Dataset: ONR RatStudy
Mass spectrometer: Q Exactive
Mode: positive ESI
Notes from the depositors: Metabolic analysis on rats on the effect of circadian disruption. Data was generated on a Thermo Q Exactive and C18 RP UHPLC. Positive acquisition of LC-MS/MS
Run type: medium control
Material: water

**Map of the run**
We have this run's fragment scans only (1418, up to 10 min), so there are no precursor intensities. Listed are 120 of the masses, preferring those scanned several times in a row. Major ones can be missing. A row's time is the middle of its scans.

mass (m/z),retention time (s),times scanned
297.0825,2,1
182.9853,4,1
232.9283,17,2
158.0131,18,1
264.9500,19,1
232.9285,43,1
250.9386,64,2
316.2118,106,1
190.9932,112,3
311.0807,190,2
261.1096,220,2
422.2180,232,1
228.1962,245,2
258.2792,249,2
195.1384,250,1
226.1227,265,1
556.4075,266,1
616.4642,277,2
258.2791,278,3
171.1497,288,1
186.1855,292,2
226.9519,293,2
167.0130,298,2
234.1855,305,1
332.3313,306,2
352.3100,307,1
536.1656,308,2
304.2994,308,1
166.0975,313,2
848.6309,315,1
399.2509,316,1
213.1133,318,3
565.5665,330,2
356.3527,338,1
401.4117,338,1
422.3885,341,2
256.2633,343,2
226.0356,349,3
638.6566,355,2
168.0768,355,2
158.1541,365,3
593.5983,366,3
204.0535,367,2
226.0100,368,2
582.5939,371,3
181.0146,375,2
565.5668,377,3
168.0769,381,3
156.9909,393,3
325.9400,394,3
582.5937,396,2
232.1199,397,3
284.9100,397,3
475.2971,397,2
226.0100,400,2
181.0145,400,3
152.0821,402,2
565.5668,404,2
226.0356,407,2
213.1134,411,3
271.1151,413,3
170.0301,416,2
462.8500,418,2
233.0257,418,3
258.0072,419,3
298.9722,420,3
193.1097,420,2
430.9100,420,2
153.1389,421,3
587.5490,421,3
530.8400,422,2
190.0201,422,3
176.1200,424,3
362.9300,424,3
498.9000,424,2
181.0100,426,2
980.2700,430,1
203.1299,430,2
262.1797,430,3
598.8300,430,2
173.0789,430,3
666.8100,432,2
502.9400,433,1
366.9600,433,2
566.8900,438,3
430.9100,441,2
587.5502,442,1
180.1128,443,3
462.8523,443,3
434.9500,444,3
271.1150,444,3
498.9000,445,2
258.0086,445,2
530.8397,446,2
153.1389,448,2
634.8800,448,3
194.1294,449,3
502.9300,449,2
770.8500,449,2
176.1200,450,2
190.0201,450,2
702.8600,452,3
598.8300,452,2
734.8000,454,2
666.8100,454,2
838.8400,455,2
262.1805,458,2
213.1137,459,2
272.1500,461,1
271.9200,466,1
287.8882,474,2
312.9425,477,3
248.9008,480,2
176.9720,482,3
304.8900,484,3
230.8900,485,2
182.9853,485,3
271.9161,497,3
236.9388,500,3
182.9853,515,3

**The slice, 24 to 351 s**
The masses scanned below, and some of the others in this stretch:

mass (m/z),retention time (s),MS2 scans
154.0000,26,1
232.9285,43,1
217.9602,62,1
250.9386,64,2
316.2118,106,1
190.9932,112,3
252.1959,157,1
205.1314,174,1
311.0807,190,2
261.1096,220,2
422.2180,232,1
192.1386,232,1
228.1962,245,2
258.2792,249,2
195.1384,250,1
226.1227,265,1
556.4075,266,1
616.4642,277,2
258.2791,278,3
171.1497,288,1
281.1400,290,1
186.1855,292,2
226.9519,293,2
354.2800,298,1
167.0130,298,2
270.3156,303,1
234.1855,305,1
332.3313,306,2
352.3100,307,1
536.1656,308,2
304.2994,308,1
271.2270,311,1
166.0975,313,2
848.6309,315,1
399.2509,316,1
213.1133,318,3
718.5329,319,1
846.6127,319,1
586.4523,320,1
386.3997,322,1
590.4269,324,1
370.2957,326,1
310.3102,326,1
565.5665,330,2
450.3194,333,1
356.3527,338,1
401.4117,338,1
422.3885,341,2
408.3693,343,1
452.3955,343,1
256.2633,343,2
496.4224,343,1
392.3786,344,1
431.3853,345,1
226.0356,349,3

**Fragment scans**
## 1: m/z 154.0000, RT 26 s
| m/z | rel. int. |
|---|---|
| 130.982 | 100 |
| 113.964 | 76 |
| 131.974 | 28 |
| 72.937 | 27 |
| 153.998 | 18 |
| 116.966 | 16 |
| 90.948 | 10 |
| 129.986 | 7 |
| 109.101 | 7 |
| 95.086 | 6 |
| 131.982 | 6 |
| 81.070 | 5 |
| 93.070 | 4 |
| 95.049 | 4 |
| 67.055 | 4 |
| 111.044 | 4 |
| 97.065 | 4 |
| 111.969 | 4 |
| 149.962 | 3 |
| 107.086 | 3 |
Likely inorganic or metal-containing ion.

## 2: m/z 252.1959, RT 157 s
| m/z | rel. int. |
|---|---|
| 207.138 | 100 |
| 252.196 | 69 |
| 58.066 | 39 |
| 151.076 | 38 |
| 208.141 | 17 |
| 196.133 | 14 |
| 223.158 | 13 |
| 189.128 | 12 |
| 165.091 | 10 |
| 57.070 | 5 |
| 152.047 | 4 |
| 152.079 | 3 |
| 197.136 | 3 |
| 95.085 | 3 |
Composition C15H26NO2+; not identified further.
Fragment ions:
  57.070: C4H9+
  58.066: C3H8N+
  151.076: C9H11O2+
  165.091: C10H13O2+ (C5H13N lost)
  189.128: C13H17O+
  196.133: C11H18NO2+ (C4H8 lost)
  207.138: C13H19O2+ (C2H7N lost)
  223.158: C13H21NO2+•
  252.196: C15H26NO2+ (precursor)

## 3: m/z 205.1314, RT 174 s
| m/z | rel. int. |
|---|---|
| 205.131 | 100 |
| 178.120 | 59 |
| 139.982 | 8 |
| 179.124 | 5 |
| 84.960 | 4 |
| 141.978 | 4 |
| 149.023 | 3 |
Composition C10H18N2NaO+; not identified further.
Fragment ions:
  178.120: C9H17NNaO+ (HCN lost)
  205.131: C10H18N2NaO+ (precursor)

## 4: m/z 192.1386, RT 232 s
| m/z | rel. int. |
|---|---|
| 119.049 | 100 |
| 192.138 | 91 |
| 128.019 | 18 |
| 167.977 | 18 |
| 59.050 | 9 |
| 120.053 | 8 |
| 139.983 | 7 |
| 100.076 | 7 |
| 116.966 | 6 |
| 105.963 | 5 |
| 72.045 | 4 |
Composition C12H18NO+; not identified further. Class: Benzene and substituted derivatives.
Fragment ions:
  59.050: C3H7O+
  72.045: C3H6NO+
  100.076: C5H10NO+ (C7H8 lost)
  119.049: C8H7O+ (C4H11N lost)
  192.138: C12H18NO+ (precursor)

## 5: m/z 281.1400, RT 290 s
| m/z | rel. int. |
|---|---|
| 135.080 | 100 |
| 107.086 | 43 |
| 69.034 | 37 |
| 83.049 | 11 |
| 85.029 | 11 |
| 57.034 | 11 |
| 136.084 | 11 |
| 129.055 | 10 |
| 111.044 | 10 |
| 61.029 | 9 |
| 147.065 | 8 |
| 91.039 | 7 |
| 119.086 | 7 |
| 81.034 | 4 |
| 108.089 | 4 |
Composition C15H21O5+; not identified further.
Fragment ions:
  57.034: C3H5O+
  61.029: C2H5O2+
  69.034: C4H5O+
  81.034: C5H5O+
  83.049: C5H7O+
  85.029: C4H5O2+
  91.039: C3H7O3+
  107.086: C8H11+
  111.044: C6H7O2+
  119.086: C9H11+
  129.055: C6H9O3+
  135.080: C9H11O+
  147.065: C6H11O4+
Structure candidates for C15H22O6 [M+H-H2O]+, most likely first:
  Cc1ccc(C2OC(CO)C(O)C(C(O)CO)O2)cc1C, p=18%
  Cc1ccc(C2OCC(O)C(C(O)C(O)CO)O2)cc1C, p=8%
  something else, p=74%

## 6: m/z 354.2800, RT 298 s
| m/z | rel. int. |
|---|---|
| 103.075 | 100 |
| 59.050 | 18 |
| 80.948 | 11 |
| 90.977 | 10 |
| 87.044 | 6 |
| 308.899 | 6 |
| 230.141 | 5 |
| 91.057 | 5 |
Tentative composition C24H36NO+. Another ion of the same compound would help confirm this. Much of the strong signal is not assigned to this ion.

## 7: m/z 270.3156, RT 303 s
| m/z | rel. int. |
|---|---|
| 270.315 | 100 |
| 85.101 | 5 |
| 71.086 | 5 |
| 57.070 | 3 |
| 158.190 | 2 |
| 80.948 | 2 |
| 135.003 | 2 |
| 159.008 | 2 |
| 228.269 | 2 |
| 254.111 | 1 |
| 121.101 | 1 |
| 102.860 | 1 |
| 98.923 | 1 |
Composition C18H40N+; not identified further. Class: Organonitrogen compounds.
Fragment ions:
  57.070: C4H9+
  71.086: C5H11+
  85.101: C6H13+
  158.190: C10H24N+
  228.269: C15H34N+ (C3H6 lost)
  270.315: C18H40N+ (precursor)

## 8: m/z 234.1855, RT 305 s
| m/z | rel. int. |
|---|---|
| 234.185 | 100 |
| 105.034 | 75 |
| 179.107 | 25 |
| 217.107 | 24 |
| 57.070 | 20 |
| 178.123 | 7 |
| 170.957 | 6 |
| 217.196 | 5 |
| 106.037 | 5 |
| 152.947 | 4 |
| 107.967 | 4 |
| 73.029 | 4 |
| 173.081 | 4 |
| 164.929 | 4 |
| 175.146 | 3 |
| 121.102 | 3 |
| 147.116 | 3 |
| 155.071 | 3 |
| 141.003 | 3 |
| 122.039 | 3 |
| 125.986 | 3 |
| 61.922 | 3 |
Composition C15H24NO+; not identified further. Class: Benzene and substituted derivatives.
Fragment ions:
  57.070: C4H9+
  105.034: C7H5O+
  121.102: C9H13+
  147.116: C11H15+ (C4H9NO lost)
  178.123: C11H16NO+ (C4H8 lost)
  234.185: C15H24NO+ (precursor)

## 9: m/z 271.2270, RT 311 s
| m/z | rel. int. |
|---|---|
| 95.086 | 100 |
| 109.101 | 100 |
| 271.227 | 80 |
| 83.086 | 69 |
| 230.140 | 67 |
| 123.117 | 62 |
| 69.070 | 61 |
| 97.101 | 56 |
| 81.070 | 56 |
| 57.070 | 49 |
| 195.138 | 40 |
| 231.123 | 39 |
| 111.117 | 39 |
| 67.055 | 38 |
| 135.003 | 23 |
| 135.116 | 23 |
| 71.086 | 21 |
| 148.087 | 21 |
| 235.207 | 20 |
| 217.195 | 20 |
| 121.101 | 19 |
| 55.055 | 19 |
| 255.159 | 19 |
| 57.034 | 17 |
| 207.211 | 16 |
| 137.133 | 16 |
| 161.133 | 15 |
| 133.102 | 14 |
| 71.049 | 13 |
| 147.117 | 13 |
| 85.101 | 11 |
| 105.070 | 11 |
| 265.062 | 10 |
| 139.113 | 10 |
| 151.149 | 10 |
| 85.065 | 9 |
Tentative composition C16H31O3+.
Fragment ions:
  55.055: C4H7+
  57.034: C3H5O+
  57.070: C4H9+
  67.055: C5H7+
  69.070: C5H9+
  71.049: C4H7O+
  71.086: C5H11+
  81.070: C6H9+
  83.086: C6H11+
  85.065: C5H9O+
  85.101: C6H13+
  95.086: C7H11+
  97.101: C7H13+
  105.070: C8H9+
  109.101: C8H13+
  111.117: C8H15+
  121.101: C9H13+
  123.117: C9H15+
  133.102: C10H13+
  135.116: C10H15+
  137.133: C10H17+
  147.117: C11H15+
  151.149: C11H19+
  207.211: C15H27+ (CH2O2 + H2O lost)
  217.195: C16H25+ (3 H2O lost)
  235.207: C16H27O+ (2 H2O lost)
  271.227: C16H31O3+ (precursor)

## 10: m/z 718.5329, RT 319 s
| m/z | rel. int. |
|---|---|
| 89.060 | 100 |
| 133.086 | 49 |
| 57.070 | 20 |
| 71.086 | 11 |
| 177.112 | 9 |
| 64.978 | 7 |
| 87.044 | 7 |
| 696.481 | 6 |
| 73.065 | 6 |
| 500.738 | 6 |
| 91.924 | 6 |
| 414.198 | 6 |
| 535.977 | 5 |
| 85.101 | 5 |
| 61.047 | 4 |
Ion C35H76NO13+, likely [M+NH4]+ of C35H72O13; structure open. Class: Organooxygen compounds.
Fragment ions:
  57.070: C4H9+
  71.086: C5H11+
  73.065: C4H9O+
  85.101: C6H13+
  87.044: C4H7O2+
  89.060: C4H9O2+
  133.086: C6H13O3+
  177.112: C8H17O4+
Structure candidates for C35H72O13 [M+NH4]+, most likely first:
  CCCCCCCCCCCOCCOCCOCCOCCOCCOCCOCCOCCOCCOCCOCCOCCO, p=48%
  something else, p=52%

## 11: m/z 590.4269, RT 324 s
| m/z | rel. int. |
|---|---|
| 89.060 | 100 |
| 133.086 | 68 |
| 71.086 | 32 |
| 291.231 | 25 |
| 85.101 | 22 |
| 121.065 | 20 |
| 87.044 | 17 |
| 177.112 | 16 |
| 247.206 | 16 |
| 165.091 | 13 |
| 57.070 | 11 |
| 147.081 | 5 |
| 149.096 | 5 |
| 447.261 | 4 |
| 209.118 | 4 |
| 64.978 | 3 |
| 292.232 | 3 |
Ion C31H60NO9+, likely [M+NH4]+ of C31H56O9; structure open. Class: Phenol ethers.
Fragment ions:
  57.070: C4H9+
  71.086: C5H11+
  85.101: C6H13+
  87.044: C4H7O2+
  121.065: C8H9O+
  147.081: C10H11O+
  149.096: C10H13O+
  165.091: C10H13O2+
  247.206: C17H27O+
  291.231: C19H31O2+
  447.261: C22H39O9+
Structure candidates for C31H56O9 [M+NH4]+, most likely first:
  CCCCCCCCCc1ccc(OCCOCCOCCOCCOCCOCCOCCOCCO)cc1, p=42%
  CCCCCCC(C)(C)c1ccc(OCCOCCOCCOCCOCCOCCOCCOCCO)cc1, p=7%
  CCC(C)CCC(CC)c1ccc(OCCOCCOCCOCCOCCOCCOCCOCCO)cc1, p=3%
  something else, p=48%

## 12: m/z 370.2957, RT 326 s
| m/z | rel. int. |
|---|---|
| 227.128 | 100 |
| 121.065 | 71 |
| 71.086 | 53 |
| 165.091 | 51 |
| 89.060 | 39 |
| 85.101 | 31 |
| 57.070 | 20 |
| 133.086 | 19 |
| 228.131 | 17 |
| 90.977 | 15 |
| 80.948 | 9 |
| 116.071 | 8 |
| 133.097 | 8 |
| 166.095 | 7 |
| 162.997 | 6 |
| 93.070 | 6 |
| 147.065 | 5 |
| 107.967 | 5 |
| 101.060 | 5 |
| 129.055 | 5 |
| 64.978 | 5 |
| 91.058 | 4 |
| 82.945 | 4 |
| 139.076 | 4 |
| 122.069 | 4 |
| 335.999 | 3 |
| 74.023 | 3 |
Composition C21H40NO4+; not identified further. Class: Phenol ethers.
Fragment ions:
  57.070: C4H9+
  71.086: C5H11+
  85.101: C6H13+
  93.070: C7H9+
  101.060: C5H9O2+
  121.065: C8H9O+
  129.055: C6H9O3+
  147.065: C6H11O4+
  165.091: C10H13O2+
  227.128: C12H19O4+

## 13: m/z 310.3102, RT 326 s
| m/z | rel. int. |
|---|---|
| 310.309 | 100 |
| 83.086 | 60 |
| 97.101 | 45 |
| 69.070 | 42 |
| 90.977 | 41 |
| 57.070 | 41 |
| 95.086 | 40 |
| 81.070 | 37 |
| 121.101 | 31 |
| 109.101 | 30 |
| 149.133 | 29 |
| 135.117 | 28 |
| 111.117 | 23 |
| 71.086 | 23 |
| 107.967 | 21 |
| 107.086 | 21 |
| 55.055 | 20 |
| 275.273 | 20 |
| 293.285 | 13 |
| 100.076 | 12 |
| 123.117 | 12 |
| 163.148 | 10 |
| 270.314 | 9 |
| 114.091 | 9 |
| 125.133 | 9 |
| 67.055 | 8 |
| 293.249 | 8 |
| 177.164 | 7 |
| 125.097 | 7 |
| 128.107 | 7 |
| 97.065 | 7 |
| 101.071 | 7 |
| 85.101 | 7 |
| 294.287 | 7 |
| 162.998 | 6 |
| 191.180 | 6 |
Composition C20H40NO+; not identified further. May be an in-source fragment.
Fragment ions:
  55.055: C4H7+
  57.070: C4H9+
  67.055: C5H7+
  69.070: C5H9+
  71.086: C5H11+
  81.070: C6H9+
  83.086: C6H11+
  85.101: C6H13+
  95.086: C7H11+
  97.065: C6H9O+
  97.101: C7H13+
  100.076: C5H10NO+
  107.086: C8H11+
  109.101: C8H13+
  111.117: C8H15+
  114.091: C6H12NO+
  121.101: C9H13+
  123.117: C9H15+
  125.097: C8H13O+
  125.133: C9H17+
  128.107: C7H14NO+
  135.117: C10H15+
  149.133: C11H17+
  163.148: C12H19+
  275.273: C20H35+ (H2O + NH3 lost)
  293.285: C20H37O+ (NH3 lost)
  310.309: C20H40NO+ (precursor)

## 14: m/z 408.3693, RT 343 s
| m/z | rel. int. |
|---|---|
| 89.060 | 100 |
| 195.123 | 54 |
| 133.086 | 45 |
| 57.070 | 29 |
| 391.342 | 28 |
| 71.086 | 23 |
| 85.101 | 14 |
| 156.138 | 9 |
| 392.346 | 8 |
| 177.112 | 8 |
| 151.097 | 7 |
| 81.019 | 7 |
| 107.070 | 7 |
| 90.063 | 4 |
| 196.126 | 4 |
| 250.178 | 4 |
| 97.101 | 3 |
Tentatively 2-[2-[2-(2-tetradecoxyethoxy)ethoxy]ethoxy]ethanol, CCCCCCCCCCCCCCOCCOCCOCCOCCO or a related isomer (C22H46O5, [M+NH4]+). Class: Organooxygen compounds.
Fragment ions:
  57.070: C4H9+
  71.086: C5H11+
  85.101: C6H13+
  107.070: C4H11O3+
  151.097: C6H15O4+
  156.138: C9H18NO+
  195.123: C8H19O5+
  391.342: C22H47O5+ (NH3 lost)

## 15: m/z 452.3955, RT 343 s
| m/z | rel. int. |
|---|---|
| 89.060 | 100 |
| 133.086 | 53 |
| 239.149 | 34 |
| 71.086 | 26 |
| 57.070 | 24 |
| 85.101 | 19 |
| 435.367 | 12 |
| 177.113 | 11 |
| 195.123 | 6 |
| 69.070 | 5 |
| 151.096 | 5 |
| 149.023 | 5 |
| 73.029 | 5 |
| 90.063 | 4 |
Tentatively CCCCCCCCCCCCCCOCCOCCOCCOCCOCCO or a related isomer (C24H50O6, [M+NH4]+). Class: Organooxygen compounds.
Fragment ions:
  57.070: C4H9+
  69.070: C5H9+
  71.086: C5H11+
  73.029: C3H5O2+
  85.101: C6H13+
  151.096: C6H15O4+
  195.123: C8H19O5+
  239.149: C10H23O6+
  435.367: C24H51O6+ (NH3 lost)

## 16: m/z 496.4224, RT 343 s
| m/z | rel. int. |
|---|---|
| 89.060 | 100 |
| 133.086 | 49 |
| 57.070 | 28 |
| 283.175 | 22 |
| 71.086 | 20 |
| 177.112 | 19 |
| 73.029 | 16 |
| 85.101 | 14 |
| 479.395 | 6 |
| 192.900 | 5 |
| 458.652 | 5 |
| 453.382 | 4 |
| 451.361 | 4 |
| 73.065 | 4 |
Tentatively 3,6,9,12,15,18-Hexaoxadotriacontan-1-ol, CCCCCCCCCCCCCCOCCOCCOCCOCCOCCOCCO or a related isomer (C26H54O7, [M+NH4]+). Class: Organooxygen compounds.
Fragment ions:
  57.070: C4H9+
  71.086: C5H11+
  73.029: C3H5O2+
  85.101: C6H13+
  283.175: C12H27O7+
  451.361: C24H51O7+ (C2H7N lost)
  479.395: C26H55O7+ (NH3 lost)

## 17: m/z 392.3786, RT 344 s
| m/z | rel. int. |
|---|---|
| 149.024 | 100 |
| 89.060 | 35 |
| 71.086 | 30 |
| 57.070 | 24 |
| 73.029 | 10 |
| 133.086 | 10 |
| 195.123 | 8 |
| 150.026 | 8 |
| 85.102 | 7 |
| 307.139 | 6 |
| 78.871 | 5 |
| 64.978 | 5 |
Low-mass fragments fit 89.060 C4H9O2+, 85.102 C6H13+, 73.029 C3H5O2+, 71.086 C5H11+, 57.070 C4H9+. Often a marker: 89.060 (polyethylene glycol unit); isomers are possible.

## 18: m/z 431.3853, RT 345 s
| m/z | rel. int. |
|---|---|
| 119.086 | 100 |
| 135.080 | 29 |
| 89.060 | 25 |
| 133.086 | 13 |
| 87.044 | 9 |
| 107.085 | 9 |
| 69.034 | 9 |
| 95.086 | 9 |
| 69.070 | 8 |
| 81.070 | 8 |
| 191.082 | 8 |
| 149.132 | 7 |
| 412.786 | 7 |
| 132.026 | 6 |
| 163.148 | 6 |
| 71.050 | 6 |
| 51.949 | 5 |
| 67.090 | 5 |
Ion C29H51O2+, likely [M+H]+ of C29H50O2; structure open. This scan alone may not settle the call.
Fragment ions:
  69.034: C4H5O+
  69.070: C5H9+
  71.050: C4H7O+
  81.070: C6H9+
  87.044: C4H7O2+
  95.086: C7H11+
  107.085: C8H11+
  119.086: C9H11+
  135.080: C9H11O+
  149.132: C11H17+
  163.148: C12H19+

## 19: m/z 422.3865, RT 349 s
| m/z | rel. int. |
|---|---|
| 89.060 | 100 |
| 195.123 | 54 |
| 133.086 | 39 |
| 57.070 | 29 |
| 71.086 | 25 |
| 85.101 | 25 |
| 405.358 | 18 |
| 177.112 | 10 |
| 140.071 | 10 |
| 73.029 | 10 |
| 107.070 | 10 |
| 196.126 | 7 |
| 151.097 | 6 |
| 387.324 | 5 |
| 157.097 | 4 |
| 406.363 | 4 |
Ion C23H52NO5+, likely [M+NH4]+ of C23H48O5; structure open. This scan alone may not settle the call.
Fragment ions:
  57.070: C4H9+
  71.086: C5H11+
  73.029: C3H5O2+
  85.101: C6H13+
  107.070: C4H11O3+
  151.097: C6H15O4+
  195.123: C8H19O5+
  405.358: C23H49O5+ (NH3 lost)
Structure candidates for C23H48O5 [M+NH4]+, most likely first:
  2-[2-[2-(2-pentadecoxyethoxy)ethoxy]ethoxy]ethanol, CCCCCCCCCCCCCCCOCCOCCOCCOCCO, p=30%
  something else, p=70%

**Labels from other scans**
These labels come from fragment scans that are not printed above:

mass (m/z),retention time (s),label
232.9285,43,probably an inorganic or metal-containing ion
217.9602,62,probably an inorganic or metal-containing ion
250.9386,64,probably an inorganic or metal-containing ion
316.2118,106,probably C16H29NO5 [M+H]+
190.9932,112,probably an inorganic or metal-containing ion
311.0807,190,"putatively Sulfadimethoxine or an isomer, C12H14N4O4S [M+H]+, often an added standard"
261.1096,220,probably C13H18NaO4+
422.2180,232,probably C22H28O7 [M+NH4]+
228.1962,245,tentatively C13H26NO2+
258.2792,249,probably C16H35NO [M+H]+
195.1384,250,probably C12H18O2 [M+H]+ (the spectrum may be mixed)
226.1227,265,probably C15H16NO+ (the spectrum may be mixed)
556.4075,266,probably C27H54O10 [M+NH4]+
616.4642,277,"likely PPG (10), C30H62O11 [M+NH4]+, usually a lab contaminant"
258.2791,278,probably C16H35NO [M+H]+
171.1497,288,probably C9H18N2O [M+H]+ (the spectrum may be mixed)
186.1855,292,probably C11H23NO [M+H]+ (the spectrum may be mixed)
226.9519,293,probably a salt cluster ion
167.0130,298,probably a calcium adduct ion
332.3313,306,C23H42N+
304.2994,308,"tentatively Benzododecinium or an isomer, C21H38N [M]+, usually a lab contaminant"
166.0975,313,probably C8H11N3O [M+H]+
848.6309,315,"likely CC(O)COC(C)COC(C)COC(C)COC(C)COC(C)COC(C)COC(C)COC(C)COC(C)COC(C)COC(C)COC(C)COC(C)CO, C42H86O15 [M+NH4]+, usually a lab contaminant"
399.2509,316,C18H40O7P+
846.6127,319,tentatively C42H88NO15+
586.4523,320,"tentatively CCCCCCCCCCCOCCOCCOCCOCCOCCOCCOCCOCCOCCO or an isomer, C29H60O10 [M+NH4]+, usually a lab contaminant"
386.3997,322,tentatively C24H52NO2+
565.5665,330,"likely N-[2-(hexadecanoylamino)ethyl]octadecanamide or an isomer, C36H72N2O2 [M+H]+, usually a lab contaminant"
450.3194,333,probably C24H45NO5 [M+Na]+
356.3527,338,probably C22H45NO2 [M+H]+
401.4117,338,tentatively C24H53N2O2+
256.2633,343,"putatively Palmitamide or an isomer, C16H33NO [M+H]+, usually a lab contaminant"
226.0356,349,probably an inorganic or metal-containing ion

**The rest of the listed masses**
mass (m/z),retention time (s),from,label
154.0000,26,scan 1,probably an inorganic or metal-containing ion
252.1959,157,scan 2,C15H26NO2+
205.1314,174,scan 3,C10H18N2NaO+
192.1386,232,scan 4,C12H18NO+
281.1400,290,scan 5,C15H21O5+
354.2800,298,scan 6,tentatively C24H36NO+ (the spectrum may be mixed)
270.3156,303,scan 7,C18H40N+
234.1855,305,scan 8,C15H24NO+
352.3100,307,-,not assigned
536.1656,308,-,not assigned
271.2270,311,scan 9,tentatively C16H31O3+
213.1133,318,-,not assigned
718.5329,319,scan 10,"probably C35H72O13 [M+NH4]+, in a PEG-type series, so probably a contaminant"
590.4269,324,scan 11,"probably C31H56O9 [M+NH4]+, in a PEG-type series, so probably a contaminant"
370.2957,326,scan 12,"C21H40NO4+, in a PEG-type series, so probably a contaminant"
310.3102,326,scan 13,C20H40NO+
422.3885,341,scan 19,probably C23H48O5 [M+NH4]+
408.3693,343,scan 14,"tentatively 2-[2-[2-(2-tetradecoxyethoxy)ethoxy]ethoxy]ethanol or an isomer, C22H46O5 [M+NH4]+, usually a lab contaminant"
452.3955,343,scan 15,"tentatively CCCCCCCCCCCCCCOCCOCCOCCOCCOCCO or an isomer, C24H50O6 [M+NH4]+, usually a lab contaminant"
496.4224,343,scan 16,"tentatively 3,6,9,12,15,18-Hexaoxadotriacontan-1-ol or an isomer, C26H54O7 [M+NH4]+, usually a lab contaminant"
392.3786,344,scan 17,not assigned
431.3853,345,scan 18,probably C29H50O2 [M+H]+